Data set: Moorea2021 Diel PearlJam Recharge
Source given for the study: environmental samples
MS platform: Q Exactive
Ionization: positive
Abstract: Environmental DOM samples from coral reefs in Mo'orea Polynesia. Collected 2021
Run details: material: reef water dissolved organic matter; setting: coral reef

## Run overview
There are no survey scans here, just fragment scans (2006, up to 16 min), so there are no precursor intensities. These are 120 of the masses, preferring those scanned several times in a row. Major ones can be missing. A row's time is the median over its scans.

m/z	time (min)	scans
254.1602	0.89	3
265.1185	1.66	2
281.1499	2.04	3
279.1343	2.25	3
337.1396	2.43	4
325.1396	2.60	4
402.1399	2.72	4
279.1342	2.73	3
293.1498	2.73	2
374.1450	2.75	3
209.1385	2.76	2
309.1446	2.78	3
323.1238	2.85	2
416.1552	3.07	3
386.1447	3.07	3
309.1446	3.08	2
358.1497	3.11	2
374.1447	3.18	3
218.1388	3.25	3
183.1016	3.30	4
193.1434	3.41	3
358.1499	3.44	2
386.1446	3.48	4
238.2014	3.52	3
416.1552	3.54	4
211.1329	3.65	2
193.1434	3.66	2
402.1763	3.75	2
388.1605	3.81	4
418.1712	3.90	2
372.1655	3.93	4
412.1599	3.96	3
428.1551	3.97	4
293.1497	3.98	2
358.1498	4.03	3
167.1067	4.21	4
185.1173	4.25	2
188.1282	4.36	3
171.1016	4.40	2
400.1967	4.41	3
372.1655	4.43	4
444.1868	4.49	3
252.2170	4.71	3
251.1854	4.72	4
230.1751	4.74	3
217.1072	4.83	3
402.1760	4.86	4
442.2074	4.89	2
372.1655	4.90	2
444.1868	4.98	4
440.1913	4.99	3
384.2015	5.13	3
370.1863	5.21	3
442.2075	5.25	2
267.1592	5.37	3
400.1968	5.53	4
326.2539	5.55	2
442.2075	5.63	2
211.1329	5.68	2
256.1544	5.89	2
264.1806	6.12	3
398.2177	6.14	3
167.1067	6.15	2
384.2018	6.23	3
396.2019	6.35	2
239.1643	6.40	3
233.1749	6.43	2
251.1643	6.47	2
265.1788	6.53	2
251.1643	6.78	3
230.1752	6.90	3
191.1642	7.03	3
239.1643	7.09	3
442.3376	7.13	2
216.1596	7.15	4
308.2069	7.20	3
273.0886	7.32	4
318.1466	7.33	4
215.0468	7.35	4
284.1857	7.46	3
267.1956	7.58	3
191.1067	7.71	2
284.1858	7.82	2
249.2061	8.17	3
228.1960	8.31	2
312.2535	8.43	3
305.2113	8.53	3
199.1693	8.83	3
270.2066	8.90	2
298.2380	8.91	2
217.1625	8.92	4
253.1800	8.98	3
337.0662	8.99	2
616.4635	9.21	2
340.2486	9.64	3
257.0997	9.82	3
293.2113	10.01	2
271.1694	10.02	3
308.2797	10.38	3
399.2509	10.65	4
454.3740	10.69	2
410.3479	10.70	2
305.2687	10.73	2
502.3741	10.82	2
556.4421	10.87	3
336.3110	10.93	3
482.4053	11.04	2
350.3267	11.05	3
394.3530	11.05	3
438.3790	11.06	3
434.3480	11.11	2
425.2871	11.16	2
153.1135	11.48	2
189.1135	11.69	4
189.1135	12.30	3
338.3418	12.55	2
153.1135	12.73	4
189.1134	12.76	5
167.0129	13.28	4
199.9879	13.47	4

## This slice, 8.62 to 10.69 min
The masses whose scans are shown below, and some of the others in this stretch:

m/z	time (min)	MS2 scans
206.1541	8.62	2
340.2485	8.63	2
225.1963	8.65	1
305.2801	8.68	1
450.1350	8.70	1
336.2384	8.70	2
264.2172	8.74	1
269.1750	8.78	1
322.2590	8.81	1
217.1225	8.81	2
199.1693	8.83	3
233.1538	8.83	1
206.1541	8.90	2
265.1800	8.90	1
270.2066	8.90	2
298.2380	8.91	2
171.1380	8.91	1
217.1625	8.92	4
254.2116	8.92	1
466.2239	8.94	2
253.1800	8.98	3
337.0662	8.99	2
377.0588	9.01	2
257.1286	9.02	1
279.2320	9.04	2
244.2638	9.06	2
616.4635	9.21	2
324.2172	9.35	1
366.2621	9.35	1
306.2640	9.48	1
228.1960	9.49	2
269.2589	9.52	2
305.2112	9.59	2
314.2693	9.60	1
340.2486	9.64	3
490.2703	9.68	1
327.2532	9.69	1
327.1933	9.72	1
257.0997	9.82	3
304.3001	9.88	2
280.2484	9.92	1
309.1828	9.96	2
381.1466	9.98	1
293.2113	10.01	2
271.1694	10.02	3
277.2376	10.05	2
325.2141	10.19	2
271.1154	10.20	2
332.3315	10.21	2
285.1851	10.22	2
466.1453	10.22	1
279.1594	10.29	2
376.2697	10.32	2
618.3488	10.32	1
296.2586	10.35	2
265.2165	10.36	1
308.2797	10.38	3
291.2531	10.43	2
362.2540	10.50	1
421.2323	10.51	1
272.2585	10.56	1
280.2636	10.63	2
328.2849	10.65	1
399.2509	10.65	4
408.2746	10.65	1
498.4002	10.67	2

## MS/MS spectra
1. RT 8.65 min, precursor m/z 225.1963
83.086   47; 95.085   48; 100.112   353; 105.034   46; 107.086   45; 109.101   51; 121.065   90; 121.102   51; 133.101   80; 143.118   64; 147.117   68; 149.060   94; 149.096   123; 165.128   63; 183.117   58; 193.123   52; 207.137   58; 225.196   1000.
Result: [M+H]+ of C13H24N2O; a weak lead is Dicyclohexylurea, O=C(NC1CCCCC1)NC1CCCCC1 or something close to it. Confidence 0.66.
Structure candidates for C13H24N2O [M+H]+, most likely first: Dicyclohexylurea, O=C(NC1CCCCC1)NC1CCCCC1: 0.18 | not listed: 0.82

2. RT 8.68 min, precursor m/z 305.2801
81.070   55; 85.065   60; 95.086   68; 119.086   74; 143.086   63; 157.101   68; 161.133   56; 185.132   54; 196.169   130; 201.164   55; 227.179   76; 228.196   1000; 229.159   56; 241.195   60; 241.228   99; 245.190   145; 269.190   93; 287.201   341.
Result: Small ions: 95.086 C7H11+, 85.065 C5H9O+, 81.070 C6H9+. No formula scored well. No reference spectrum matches.

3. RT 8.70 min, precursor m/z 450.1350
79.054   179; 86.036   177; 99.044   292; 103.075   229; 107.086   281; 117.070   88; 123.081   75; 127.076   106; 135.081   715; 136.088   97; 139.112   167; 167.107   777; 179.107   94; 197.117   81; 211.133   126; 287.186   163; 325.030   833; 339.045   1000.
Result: Small ions: 167.107 C10H15O2+, 135.081 C9H11O+, 107.086 C8H11+, 103.075 C5H11O2+, 99.044 C5H7O2+. No formula scored well. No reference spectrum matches.

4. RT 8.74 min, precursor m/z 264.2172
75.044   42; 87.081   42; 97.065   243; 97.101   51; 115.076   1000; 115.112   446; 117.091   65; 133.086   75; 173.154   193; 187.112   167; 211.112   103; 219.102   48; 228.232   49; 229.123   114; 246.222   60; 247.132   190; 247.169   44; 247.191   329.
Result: Fragment formulas: 247.191 C13H27O4+, 173.154 C10H21O2+, 133.086 C6H13O3+, 115.112 C7H15O+, 115.076 C6H11O2+, 97.065 C6H9O+. Ion C13H30NO4+, likely [M+NH4]+ of C13H26O4; structure open. Confidence 0.96.

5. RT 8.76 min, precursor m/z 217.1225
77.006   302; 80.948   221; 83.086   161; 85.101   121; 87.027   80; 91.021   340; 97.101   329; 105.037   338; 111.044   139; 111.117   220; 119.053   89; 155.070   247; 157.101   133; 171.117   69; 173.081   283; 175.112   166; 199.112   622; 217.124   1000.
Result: Mass differences fit H2O to 199.112, C2H2O to 175.112, CH2O2 to 171.117, C2H4O2 to 157.101. Ion formula C14H17O2+; adduct and structure open.

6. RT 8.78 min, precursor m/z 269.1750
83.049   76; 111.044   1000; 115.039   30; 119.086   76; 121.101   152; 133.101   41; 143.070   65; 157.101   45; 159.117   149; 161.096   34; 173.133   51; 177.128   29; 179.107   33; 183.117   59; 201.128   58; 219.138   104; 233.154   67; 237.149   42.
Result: Assigned product ions: 219.138 C14H19O2+, 159.117 C12H15+, 121.101 C9H13+, 111.044 C6H7O2+. Ion C15H25O4+, likely [M+H]+ of C15H24O4; structure open. Confidence 0.75.

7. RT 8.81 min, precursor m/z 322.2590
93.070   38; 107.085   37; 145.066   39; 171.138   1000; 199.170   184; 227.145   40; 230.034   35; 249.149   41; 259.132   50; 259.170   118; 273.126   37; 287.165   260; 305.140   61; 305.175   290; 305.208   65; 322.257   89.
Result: Tentatively 2-[2-(2-ethoxyethoxy)ethoxy]ethyl octanoate, CCCCCCCC(=O)OCCOCCOCCOCC (C16H32O5, [M+NH4]+). Confidence 0.59.
Structure candidates for C16H32O5 [M+NH4]+, most likely first: 2-[2-(2-ethoxyethoxy)ethoxy]ethyl octanoate, CCCCCCCC(=O)OCCOCCOCCOCC: 0.59 | 2-[2-(2-ethoxyethoxy)ethoxy]ethyl 2-ethylhexanoate, CCCCC(CC)C(=O)OCCOCCOCCOCC: 0.07 | 2-[2-(2-hydroxyethoxy)ethoxy]ethyl decanoate, CCCCCCCCCC(=O)OCCOCCOCCO: 0.04 | not listed: 0.30

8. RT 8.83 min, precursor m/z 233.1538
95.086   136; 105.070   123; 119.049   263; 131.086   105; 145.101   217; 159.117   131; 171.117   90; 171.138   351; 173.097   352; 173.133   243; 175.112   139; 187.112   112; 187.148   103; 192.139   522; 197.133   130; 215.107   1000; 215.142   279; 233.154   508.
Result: Mass differences fit H2O to 215.142, 2 H2O to 197.133, C2H6O to 187.112, C2H4O2 to 173.133. Ion formula C15H21O2+; adduct and structure open.

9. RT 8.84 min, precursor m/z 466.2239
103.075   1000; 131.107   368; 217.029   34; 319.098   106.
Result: Small ions: 131.107 C7H15O2+, 103.075 C5H11O2+. Ranked ion formulas (unconfirmed): C22H37NNaO6S+, score 0.12. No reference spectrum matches.

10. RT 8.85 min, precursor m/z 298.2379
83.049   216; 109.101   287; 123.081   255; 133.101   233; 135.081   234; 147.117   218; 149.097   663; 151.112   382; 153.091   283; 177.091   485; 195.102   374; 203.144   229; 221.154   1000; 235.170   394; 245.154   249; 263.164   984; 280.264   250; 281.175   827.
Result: Tentative composition C17H32NO3+. Confidence 0.65.

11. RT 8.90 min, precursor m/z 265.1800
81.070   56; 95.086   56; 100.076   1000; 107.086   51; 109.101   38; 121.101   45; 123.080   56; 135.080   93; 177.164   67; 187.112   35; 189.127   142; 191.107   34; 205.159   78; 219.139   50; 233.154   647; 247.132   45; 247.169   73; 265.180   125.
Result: Mass differences fit CH4O to 233.154. Ion formula C16H25O3+; adduct and structure open. Much of the strong signal is not assigned to this ion.

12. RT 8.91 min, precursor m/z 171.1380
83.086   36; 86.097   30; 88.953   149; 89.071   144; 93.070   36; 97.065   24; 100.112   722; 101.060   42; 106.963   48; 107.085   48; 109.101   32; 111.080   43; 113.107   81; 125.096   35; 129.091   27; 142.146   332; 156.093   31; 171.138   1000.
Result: Ion C10H19O2+, likely [M+H]+ of C10H18O2; structure open. Much of the strong signal is not assigned to this ion.

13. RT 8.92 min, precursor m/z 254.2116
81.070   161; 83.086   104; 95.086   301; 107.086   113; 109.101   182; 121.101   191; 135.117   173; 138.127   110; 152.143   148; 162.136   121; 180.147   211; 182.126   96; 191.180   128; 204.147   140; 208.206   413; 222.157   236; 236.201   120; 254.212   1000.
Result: Mass differences fit H2O to 236.201, CH2O2 to 208.206. Tentative composition C15H28NO2+. Confidence 0.67.

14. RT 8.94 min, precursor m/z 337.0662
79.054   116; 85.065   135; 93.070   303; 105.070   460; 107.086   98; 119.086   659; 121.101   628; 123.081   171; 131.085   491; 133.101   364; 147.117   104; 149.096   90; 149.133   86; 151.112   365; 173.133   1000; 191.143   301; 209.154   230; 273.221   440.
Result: Small ions: 133.101 C10H13+, 131.085 C10H11+, 121.101 C9H13+, 119.086 C9H11+, 105.070 C8H9+. Ranked ion formulas (unconfirmed): C14H18BrN4O+, score 0.10. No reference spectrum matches.

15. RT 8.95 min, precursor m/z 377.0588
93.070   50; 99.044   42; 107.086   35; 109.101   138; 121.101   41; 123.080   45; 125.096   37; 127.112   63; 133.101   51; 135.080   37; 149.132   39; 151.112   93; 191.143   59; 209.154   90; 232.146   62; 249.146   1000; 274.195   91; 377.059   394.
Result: Small ions: 151.112 C10H15O+, 133.101 C10H13+, 127.112 C8H15O+, 109.101 C8H13+, 93.070 C7H9+. No formula scored well. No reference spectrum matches.

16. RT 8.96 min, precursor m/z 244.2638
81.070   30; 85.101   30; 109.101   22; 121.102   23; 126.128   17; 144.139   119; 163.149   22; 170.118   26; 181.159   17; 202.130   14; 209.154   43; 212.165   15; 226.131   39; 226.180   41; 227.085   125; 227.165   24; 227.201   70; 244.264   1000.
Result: Tentative composition C15H34NO+. This spectrum alone may not be enough to confirm it.

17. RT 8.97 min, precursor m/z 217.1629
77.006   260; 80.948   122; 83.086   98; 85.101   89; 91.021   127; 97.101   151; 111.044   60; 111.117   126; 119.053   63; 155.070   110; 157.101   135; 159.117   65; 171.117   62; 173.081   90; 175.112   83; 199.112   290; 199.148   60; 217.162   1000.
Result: Tentative composition C12H25OS+. This spectrum alone may not be enough to confirm it.

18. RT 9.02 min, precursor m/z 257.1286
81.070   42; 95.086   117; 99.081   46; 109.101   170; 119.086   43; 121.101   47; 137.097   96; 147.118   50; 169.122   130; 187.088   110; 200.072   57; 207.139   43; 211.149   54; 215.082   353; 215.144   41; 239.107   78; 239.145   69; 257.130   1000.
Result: Peaks explained: 215.082 C12H11N2O2+, 109.101 C8H13+, 95.086 C7H11+. Ion formula C15H17N2O2+; adduct and structure open. Confidence 1.00.

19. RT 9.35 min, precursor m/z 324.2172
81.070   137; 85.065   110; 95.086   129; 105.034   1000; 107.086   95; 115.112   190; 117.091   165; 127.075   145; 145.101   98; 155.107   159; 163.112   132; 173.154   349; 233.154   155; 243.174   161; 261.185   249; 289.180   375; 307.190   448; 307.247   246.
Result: Ion formula C18H30NO4+; adduct and structure open. Confidence 0.98.

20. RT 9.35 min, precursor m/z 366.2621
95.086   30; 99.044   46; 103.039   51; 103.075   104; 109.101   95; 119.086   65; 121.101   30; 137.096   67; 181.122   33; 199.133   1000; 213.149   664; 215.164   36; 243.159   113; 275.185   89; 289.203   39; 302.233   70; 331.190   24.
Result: Ion formula C19H37NNaO4+; adduct and structure open. Another ion of the same compound would help confirm this. Confidence 0.92.

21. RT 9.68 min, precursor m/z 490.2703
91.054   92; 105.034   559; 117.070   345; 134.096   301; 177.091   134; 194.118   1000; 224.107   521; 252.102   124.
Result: Ion C29H36N3O4+, likely [M+NH4]+ of C29H32N2O4; structure open. Confidence 0.79.
Structure candidates for C29H32N2O4 [M+NH4]+, most likely first: CC(=O)OCC(Cc1ccccc1)NC(=O)C(CCCc1ccccc1)NC(=O)c1ccccc1 (in silico): 0.13 | not listed: 0.87

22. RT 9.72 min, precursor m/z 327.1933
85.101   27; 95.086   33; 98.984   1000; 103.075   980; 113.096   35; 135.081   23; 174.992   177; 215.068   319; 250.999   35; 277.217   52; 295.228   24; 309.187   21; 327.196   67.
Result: Ion formula C19H28NaO3+; adduct and structure open. Another ion of the same compound would help confirm this. Confidence 0.98.

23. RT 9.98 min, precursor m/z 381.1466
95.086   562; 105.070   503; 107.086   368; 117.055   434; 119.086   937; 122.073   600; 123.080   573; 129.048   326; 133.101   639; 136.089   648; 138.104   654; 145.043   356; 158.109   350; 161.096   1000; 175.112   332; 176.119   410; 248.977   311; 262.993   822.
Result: Small ions: 133.101 C10H13+, 123.080 C8H11O+, 119.086 C9H11+, 105.070 C8H9+, 95.086 C7H11+. No formula scored well. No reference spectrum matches.

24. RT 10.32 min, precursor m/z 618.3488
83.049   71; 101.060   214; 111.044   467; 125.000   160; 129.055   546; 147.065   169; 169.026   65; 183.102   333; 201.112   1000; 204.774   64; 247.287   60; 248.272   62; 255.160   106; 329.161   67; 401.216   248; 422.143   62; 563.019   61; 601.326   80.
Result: Assigned product ions: 401.216 C20H33O8+, 201.112 C10H17O4+, 183.102 C10H15O3+, 129.055 C6H9O3+, 111.044 C6H7O2+, 101.060 C5H9O2+. Likely (AA-BD)3 cyclic, O=C1CCCCC(=O)OCCCCOC(=O)CCCCC(=O)OCCCCOC(=O)CCCCC(=O)OCCCCO1 (C30H48O12, [M+NH4]+). Confidence 0.79.
Structure candidates for C30H48O12 [M+NH4]+, most likely first: (AA-BD)3 cyclic, O=C1CCCCC(=O)OCCCCOC(=O)CCCCC(=O)OCCCCOC(=O)CCCCC(=O)OCCCCO1: 0.79 | not listed: 0.21

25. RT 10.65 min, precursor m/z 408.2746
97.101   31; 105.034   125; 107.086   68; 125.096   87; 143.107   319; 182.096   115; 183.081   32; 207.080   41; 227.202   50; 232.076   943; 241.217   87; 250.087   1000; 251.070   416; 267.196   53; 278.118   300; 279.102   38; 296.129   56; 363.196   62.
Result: Ion formula C23H38NO5+; adduct and structure open. A better scan would help confirm this. Much of the strong signal is not assigned to this ion.

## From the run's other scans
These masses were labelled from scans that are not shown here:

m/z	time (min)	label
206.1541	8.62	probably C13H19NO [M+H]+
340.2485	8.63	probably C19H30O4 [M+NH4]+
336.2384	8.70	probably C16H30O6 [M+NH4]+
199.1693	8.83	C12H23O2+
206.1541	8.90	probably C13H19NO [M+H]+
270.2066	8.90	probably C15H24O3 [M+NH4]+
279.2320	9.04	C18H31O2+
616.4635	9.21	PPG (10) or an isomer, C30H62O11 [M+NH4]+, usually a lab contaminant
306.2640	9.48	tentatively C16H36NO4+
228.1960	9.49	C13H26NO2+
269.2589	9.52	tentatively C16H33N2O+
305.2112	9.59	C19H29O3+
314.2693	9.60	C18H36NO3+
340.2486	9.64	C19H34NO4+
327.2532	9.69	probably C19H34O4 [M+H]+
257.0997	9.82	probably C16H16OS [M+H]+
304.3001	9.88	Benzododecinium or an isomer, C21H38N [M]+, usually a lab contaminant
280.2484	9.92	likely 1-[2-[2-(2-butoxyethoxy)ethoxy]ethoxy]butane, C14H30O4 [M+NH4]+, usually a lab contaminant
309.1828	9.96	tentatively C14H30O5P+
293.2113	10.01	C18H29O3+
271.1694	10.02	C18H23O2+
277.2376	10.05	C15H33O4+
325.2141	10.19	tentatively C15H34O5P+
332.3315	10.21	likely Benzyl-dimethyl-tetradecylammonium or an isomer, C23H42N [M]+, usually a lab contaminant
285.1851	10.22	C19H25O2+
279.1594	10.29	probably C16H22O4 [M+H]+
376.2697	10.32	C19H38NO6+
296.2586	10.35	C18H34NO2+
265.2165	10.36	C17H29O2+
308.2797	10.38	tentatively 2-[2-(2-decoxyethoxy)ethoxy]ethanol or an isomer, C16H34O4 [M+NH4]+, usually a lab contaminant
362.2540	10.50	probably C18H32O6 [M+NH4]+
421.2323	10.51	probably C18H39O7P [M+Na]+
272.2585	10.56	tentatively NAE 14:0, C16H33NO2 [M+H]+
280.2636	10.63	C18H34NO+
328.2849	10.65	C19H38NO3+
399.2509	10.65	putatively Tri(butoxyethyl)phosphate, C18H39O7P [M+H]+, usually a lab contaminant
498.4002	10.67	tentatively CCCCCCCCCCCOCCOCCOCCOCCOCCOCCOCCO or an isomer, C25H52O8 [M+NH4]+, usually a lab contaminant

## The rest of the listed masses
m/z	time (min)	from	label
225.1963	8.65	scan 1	tentatively Dicyclohexylurea or an isomer, C13H24N2O [M+H]+, usually a lab contaminant
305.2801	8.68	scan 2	unlabelled
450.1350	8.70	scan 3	unlabelled
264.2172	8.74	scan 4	probably C13H26O4 [M+NH4]+
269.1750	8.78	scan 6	probably C15H24O4 [M+H]+
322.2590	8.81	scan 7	tentatively 2-[2-(2-ethoxyethoxy)ethoxy]ethyl octanoate, C16H32O5 [M+NH4]+, usually a lab contaminant
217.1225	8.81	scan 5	probably C14H17O2+
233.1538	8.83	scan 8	probably C15H21O2+
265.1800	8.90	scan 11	probably C16H25O3+ (the spectrum may be mixed)
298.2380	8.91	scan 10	tentatively C17H32NO3+
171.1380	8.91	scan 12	probably C10H18O2 [M+H]+ (the spectrum may be mixed)
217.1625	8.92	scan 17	tentatively C12H25OS+
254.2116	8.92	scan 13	tentatively C15H28NO2+
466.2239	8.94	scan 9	unlabelled
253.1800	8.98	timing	probably [M+H]+ of the molecule that gives 270.2066 (C15H24O3)
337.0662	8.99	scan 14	unlabelled
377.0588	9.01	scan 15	unlabelled
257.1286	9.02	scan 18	C15H17N2O2+
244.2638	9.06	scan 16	tentatively C15H34NO+
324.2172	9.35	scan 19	C18H30NO4+
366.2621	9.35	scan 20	probably C19H37NNaO4+
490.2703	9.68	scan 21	probably C29H32N2O4 [M+NH4]+
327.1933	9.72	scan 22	probably C19H28NaO3+
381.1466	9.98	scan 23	unlabelled
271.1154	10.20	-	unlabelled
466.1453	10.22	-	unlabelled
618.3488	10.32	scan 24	likely (AA-BD)3 cyclic, C30H48O12 [M+NH4]+, usually a lab contaminant
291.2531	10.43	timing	probably [M+H]+ of the molecule that gives 308.2797 (tentatively 2-[2-(2-decoxyethoxy)ethoxy]ethanol or an isomer), usually a lab contaminant
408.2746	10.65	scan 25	probably C23H38NO5+ (the spectrum may be mixed)

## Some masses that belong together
- At 8.90 min, 2 masses probably come from one molecule, C15H24O3: 270.2066 [M+NH4]+ and 253.1800 [M+H]+.
- At 10.38 min, 2 masses probably come from one molecule, tentatively 2-[2-(2-decoxyethoxy)ethoxy]ethanol or an isomer (C16H34O4), usually a lab contaminant: 308.2797 [M+NH4]+ and 291.2531 [M+H]+.